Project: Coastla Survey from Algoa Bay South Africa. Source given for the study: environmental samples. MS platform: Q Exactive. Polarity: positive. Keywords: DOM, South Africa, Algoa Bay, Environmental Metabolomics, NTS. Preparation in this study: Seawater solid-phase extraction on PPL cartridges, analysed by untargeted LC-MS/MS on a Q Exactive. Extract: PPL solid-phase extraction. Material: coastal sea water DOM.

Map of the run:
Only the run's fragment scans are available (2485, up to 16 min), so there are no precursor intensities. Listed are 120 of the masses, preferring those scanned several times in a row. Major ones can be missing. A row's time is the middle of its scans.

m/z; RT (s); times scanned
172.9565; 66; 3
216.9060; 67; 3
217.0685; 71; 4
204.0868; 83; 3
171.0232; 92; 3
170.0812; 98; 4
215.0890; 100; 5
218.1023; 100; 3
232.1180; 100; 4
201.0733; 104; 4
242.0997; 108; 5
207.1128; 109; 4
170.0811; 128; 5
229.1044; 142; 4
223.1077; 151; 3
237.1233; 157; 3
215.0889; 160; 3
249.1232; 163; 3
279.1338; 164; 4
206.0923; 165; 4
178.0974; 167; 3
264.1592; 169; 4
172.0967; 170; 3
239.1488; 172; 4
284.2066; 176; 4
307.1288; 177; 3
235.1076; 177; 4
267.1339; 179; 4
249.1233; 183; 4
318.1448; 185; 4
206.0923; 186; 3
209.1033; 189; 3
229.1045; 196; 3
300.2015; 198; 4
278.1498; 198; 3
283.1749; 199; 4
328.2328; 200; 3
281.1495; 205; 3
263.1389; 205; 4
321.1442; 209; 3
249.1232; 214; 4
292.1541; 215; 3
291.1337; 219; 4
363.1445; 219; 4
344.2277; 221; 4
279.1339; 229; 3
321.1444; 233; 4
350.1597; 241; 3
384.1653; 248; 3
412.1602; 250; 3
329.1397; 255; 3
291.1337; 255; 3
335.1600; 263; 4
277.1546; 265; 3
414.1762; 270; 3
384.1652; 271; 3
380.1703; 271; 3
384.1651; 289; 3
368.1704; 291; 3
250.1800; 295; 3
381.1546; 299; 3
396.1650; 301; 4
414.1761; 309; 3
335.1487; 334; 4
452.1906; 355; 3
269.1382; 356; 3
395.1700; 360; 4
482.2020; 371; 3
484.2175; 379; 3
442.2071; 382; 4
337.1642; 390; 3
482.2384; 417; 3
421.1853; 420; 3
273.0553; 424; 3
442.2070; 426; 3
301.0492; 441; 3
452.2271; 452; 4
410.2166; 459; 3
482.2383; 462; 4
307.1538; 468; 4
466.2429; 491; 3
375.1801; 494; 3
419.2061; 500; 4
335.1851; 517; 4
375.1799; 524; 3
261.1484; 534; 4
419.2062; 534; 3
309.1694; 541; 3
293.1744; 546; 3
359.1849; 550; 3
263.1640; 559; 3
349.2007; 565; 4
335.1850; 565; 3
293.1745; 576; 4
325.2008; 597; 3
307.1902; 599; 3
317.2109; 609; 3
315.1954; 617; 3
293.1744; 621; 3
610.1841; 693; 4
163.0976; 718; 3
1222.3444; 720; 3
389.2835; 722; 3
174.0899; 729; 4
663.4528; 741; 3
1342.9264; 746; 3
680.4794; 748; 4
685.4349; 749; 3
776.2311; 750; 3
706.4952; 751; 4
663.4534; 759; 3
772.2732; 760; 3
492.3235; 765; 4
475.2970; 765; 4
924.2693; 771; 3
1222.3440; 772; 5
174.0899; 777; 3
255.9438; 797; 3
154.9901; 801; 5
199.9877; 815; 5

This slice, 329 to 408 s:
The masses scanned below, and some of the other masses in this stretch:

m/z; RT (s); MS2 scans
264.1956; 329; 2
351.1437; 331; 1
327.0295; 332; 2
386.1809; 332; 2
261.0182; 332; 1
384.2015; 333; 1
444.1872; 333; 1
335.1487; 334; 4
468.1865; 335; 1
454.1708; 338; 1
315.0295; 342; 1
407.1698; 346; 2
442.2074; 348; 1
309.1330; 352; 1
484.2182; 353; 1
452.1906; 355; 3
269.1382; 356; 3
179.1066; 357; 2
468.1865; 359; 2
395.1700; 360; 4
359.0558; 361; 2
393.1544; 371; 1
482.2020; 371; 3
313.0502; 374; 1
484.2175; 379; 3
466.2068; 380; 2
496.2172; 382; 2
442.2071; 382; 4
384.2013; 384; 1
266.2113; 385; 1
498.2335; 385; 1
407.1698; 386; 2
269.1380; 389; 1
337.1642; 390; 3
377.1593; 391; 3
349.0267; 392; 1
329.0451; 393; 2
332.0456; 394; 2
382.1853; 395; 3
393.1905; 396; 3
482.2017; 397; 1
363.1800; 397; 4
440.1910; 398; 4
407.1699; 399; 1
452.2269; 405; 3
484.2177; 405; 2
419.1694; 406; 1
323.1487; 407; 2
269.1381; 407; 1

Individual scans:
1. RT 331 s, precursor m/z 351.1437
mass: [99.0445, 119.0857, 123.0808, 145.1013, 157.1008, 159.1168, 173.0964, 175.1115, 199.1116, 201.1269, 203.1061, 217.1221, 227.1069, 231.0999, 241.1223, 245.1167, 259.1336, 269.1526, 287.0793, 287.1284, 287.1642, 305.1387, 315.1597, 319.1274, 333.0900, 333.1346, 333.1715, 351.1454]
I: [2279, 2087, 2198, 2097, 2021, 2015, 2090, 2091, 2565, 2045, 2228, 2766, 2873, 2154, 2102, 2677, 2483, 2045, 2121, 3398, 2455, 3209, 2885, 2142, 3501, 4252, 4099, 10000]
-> Mass differences fit H2O to 333.1346, CH2O2 to 305.1387, CH2O2 + H2O to 287.1284, C6H8O6 to 175.1115. Ion C18H23O7+, likely [M+H]+ of C18H22O7; structure open.

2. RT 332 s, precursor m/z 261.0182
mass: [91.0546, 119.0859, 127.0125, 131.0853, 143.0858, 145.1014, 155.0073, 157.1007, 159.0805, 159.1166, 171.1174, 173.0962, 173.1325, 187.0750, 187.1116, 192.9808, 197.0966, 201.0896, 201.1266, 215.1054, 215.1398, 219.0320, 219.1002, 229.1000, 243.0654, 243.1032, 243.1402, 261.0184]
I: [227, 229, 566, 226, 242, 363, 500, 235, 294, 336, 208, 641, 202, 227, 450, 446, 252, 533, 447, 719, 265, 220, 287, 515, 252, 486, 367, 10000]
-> Fragments with one fitting formula: 91.0546 C7H7+.

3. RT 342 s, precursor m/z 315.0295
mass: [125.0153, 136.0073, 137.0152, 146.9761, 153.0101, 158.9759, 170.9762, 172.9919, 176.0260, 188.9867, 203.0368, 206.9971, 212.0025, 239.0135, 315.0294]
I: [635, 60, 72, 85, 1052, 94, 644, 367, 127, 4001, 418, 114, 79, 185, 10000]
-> Ion C13H13Cl2N2O3+, likely [M+H]+ of C13H12Cl2N2O3; structure open. Class: Benzene and substituted derivatives.
Chance of each structure for C13H12Cl2N2O3 [M+H]+: O=C(CO)OC(Cn1ccnc1)c1ccc(Cl)cc1Cl (in silico) 17%; 2-[1-(2,4-dichlorophenyl)-2-imidazol-1-ylethoxy]acetic acid, O=C(O)COC(Cn1ccnc1)c1ccc(Cl)cc1Cl 8%; something else 75%

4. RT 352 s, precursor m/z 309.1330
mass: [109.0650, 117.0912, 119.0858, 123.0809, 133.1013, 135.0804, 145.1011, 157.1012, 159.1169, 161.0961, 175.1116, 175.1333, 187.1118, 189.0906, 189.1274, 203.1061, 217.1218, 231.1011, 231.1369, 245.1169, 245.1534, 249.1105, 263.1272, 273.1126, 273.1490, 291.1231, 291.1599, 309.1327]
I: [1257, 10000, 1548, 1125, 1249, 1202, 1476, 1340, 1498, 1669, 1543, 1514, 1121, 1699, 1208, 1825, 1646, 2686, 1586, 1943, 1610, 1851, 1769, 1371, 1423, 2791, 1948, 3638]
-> Ion C16H21O6+, likely [M+H]+ of C16H20O6; structure open.

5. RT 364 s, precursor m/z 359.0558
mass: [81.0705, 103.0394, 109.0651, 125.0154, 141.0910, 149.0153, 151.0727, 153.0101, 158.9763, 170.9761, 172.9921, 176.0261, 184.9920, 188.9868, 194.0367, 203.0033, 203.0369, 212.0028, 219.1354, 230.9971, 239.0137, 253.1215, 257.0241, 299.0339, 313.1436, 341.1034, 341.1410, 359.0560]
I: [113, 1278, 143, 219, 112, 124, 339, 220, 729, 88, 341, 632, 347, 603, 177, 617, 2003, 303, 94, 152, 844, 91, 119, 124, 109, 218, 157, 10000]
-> Ion C15H17Cl2N2O4+, likely [M+H]+ of C15H16Cl2N2O4; structure open.

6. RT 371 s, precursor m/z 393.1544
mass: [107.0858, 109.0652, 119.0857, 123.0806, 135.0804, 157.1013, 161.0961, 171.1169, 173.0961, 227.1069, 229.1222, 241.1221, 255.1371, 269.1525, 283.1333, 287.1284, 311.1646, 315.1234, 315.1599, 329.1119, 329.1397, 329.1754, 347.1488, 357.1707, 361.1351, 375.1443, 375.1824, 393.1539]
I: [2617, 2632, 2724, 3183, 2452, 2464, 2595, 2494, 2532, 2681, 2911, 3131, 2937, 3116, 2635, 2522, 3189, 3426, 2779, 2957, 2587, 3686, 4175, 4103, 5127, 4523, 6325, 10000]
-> Mass differences fit H2O to 375.1443, CH2O2 to 347.1488, CH2O2 + H2O to 329.1397. Tentative composition C20H25O8+.

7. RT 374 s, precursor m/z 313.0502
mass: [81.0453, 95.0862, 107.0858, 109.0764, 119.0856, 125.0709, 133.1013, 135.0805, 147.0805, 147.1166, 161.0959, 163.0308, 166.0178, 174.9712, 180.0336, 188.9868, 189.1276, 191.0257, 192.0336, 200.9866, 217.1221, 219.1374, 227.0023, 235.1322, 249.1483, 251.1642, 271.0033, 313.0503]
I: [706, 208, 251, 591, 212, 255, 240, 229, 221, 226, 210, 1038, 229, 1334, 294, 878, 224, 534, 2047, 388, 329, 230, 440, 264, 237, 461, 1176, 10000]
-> Ion C14H15Cl2N2O2+, likely [M+H]+ of C14H14Cl2N2O2; structure open.

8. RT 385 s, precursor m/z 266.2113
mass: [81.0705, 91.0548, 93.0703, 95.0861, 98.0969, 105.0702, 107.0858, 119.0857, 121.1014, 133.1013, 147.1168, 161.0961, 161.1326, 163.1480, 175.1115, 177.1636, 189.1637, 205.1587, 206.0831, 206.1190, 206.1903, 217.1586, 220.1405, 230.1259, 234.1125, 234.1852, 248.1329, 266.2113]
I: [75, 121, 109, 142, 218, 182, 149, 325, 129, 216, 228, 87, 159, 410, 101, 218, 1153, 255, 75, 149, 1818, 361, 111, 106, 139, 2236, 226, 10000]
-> Composition C16H28NO2+; not identified further.

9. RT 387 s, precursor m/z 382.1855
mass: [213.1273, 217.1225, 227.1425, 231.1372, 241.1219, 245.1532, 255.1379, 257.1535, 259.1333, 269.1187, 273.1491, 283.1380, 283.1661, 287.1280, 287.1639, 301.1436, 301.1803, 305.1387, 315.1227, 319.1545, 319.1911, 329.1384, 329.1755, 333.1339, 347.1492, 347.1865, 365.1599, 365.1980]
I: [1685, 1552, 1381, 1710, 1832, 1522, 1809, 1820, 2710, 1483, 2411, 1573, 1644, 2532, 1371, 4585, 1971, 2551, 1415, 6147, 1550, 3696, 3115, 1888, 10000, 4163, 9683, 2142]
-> Ion C19H28NO7+, likely [M+NH4]+ of C19H24O7; structure open.

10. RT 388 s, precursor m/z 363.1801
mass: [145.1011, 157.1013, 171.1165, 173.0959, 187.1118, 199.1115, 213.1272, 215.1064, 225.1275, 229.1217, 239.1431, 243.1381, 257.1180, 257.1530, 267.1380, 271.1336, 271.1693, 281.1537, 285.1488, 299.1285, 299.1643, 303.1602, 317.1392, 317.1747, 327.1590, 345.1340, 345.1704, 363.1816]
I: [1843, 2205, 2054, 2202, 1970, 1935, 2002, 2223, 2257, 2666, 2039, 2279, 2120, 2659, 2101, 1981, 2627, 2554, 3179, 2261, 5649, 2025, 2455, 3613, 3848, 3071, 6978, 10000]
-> Composition C20H27O6+; not identified further.

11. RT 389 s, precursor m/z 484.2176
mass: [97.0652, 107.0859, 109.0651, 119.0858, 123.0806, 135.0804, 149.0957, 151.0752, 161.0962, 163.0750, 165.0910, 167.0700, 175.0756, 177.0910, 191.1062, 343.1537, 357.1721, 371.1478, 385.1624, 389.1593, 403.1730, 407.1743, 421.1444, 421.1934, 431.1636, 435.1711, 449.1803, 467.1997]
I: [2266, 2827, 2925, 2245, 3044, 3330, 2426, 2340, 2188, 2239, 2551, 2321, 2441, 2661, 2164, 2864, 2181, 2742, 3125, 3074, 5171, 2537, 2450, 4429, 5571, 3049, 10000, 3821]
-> Composition C23H34NO10+; not identified further.

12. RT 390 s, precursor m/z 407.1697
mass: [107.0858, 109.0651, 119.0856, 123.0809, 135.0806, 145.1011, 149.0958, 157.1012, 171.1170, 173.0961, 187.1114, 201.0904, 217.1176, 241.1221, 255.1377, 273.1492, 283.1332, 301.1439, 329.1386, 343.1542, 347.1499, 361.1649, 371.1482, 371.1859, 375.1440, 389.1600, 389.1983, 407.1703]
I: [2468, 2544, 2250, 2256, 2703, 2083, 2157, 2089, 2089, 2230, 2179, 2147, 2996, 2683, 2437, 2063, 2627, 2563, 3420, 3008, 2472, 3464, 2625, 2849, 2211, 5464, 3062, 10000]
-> Composition C21H27O8+; not identified further.

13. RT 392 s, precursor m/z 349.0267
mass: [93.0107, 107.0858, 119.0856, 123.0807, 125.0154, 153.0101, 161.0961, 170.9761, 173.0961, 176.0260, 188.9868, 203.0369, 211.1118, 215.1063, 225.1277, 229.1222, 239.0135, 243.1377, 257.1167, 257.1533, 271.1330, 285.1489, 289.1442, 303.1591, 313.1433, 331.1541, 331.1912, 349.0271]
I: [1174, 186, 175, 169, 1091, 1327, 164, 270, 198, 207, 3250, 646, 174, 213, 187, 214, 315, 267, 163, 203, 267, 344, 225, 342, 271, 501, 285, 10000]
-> Ion C14H16Cl3N2O2+, likely [M+H]+ of C14H15Cl3N2O2; structure open.

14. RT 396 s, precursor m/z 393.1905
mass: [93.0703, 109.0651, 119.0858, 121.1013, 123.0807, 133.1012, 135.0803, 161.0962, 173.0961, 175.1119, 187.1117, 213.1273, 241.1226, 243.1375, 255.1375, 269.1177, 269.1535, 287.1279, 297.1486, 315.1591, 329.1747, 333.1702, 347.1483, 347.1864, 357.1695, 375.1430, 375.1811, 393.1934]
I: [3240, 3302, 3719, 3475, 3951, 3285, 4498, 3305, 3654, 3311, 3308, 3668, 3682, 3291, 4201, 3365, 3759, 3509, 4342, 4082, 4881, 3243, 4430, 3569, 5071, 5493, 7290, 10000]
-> Mass differences fit H2O to 375.1811, 2 H2O to 357.1695, C2H6O to 347.1483, CH2O2 + H2O to 329.1747. Ion C21H29O7+, likely [M+H]+ of C21H28O7; structure open.

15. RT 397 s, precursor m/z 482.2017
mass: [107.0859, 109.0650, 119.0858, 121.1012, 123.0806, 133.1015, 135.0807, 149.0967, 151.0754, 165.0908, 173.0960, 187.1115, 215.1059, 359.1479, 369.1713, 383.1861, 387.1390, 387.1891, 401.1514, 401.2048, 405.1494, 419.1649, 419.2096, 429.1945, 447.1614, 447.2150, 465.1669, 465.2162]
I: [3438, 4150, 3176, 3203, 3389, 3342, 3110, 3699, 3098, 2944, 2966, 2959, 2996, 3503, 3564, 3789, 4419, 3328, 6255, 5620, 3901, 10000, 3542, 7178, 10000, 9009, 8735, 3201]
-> Tentative composition C23H32NO10+.

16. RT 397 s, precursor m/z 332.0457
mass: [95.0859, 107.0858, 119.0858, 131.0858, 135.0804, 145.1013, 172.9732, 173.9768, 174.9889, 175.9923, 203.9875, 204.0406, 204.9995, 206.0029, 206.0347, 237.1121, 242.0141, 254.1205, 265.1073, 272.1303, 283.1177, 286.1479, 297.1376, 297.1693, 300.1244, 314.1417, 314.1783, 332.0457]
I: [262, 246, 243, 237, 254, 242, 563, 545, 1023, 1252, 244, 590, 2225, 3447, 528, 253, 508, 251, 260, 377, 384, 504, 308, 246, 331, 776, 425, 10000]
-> Fragments with one fitting formula: 131.0858 C10H11+, 119.0858 C9H11+, 107.0858 C8H11+, 95.0859 C7H11+.

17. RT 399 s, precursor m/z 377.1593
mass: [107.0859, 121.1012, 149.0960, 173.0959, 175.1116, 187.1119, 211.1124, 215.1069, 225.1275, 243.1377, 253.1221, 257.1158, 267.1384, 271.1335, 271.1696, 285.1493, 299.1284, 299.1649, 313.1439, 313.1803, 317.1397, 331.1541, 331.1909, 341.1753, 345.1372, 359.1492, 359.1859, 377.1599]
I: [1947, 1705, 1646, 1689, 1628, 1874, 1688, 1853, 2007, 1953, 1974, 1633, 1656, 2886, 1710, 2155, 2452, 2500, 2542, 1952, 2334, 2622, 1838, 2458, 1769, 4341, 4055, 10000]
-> Mass differences fit H2O to 359.1492, CH2O2 to 331.1541, C2H4O2 to 317.1397, CH2O2 + H2O to 313.1439. Ion C20H25O7+, likely [M+H]+ of C20H24O7; structure open.
Chance of each structure for C20H24O7 [M+H]+: Ailanthone, C=C1C(O)C2(O)OCC34C(CC5C(C)=CC(=O)C(O)C5(C)C23)OC(=O)CC14 43%; Shinjudilactone, CC1=CC(=O)C(O)C2(C)C1CC1OC(=O)CC3C(C)C4(O)C(=O)OCC13C42 10%; something else 47%

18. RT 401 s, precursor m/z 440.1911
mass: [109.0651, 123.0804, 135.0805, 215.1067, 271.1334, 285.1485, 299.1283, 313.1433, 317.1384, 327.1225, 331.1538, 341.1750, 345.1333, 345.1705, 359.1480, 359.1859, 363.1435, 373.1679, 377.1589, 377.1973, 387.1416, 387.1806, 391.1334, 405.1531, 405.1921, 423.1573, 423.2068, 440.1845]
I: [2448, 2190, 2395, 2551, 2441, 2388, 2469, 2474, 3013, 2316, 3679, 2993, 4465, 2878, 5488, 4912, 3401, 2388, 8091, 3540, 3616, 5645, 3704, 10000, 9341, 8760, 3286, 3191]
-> Ion C21H30NO9+, likely [M+NH4]+ of C21H26O9; structure open.

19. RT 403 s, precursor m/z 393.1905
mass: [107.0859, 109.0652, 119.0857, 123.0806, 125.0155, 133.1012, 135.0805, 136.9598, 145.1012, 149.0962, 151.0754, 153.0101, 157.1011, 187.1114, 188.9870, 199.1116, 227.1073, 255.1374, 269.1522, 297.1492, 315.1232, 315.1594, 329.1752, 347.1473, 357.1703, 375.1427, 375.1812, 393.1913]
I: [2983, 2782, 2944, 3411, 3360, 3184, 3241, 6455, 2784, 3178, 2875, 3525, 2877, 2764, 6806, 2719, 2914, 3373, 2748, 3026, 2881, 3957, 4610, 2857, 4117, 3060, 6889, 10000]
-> Mass differences fit H2O to 375.1812, 2 H2O to 357.1703, CH2O2 + H2O to 329.1752. Ion C21H29O7+, likely [M+H]+ of C21H28O7; structure open. Class: Prenol lipids.
Chance of each structure for C21H28O7 [M+H]+: COC1=C(C)C2CC(=O)OC3C(O)C4C(C)CC(O)C(=O)C4(C)C(C1=O)C23C 8%; Picrasin G, COC1=C(C)C2(O)CC(=O)OC3CC4C(C)CC(O)C(=O)C4(C)C(C1=O)C32C 7%; Nothospondin, COC1=C(C)C2CC(=O)OC3CC4C(C)C(O)C(O)C(=O)C4(C)C(C1=O)C32C 6%; something else 79%

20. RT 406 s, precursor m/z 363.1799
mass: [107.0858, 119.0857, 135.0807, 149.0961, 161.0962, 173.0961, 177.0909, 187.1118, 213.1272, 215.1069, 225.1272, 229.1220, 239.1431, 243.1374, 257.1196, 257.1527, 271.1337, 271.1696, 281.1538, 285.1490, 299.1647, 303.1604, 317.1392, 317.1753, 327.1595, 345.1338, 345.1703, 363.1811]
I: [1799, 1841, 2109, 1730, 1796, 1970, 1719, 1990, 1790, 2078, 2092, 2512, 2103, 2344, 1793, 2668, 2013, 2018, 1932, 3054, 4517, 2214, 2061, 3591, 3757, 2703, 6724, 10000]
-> Composition C20H27O6+; not identified further.

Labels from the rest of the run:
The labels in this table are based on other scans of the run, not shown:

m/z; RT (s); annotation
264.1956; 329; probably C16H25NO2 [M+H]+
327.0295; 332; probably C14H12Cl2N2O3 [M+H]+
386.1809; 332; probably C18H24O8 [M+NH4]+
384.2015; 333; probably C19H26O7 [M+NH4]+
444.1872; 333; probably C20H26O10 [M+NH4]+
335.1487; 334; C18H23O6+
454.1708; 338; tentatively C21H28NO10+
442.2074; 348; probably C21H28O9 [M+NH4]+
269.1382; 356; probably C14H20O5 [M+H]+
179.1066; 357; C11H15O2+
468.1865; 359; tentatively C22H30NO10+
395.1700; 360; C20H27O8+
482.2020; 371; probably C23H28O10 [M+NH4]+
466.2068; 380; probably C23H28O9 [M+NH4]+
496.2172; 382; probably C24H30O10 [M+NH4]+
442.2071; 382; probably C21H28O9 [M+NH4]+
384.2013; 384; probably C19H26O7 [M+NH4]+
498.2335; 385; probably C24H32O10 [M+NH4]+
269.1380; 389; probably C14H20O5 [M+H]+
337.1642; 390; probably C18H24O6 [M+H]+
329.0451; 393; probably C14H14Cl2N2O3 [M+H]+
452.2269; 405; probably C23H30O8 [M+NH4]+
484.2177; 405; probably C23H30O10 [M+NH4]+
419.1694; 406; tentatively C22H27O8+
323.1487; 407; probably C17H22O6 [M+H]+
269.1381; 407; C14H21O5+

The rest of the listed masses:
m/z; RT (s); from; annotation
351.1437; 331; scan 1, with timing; probably [M+H-H2O]+ of the molecule that gives 386.1809 (C18H24O8)
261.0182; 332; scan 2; unknown
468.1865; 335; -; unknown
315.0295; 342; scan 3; probably C13H12Cl2N2O3 [M+H]+
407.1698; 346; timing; probably [M+H-H2O]+ of the molecule that gives 442.2074 (C21H28O9)
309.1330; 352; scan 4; probably C16H20O6 [M+H]+
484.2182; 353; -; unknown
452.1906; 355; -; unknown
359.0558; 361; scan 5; probably C15H16Cl2N2O4 [M+H]+
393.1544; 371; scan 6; tentatively C20H25O8+
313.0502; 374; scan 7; probably C14H14Cl2N2O2 [M+H]+
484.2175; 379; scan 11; C23H34NO10+
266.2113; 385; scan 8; C16H28NO2+
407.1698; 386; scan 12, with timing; probably [M+H-H2O]+ of the molecule that gives 442.2071 (C21H28O9)
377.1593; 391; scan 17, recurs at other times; probably C20H24O7 [M+H]+ (perhaps background, or a peak's tail)
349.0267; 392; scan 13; probably C14H15Cl3N2O2 [M+H]+
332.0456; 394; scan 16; unknown
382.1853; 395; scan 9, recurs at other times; probably C19H24O7 [M+NH4]+ (perhaps background, or a peak's tail)
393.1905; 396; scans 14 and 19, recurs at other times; probably C21H28O7 [M+H]+ (perhaps background, or a peak's tail)
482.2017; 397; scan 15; tentatively C23H32NO10+
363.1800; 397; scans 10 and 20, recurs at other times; C20H27O6+ (perhaps background, or a peak's tail)
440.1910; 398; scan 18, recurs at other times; probably C21H26O9 [M+NH4]+ (perhaps background, or a peak's tail)
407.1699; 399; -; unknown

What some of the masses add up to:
- At 332 s, 2 masses probably come from one molecule, C18H24O8: 386.1809 [M+NH4]+ and 351.1437 [M+H-H2O]+.
- At 348 s, 2 masses probably come from one molecule, C21H28O9: 442.2074 [M+NH4]+ and 407.1698 [M+H-H2O]+.
- At 382 s, 2 masses probably come from one molecule, C21H28O9: 442.2071 [M+NH4]+ and 407.1698 [M+H-H2O]+.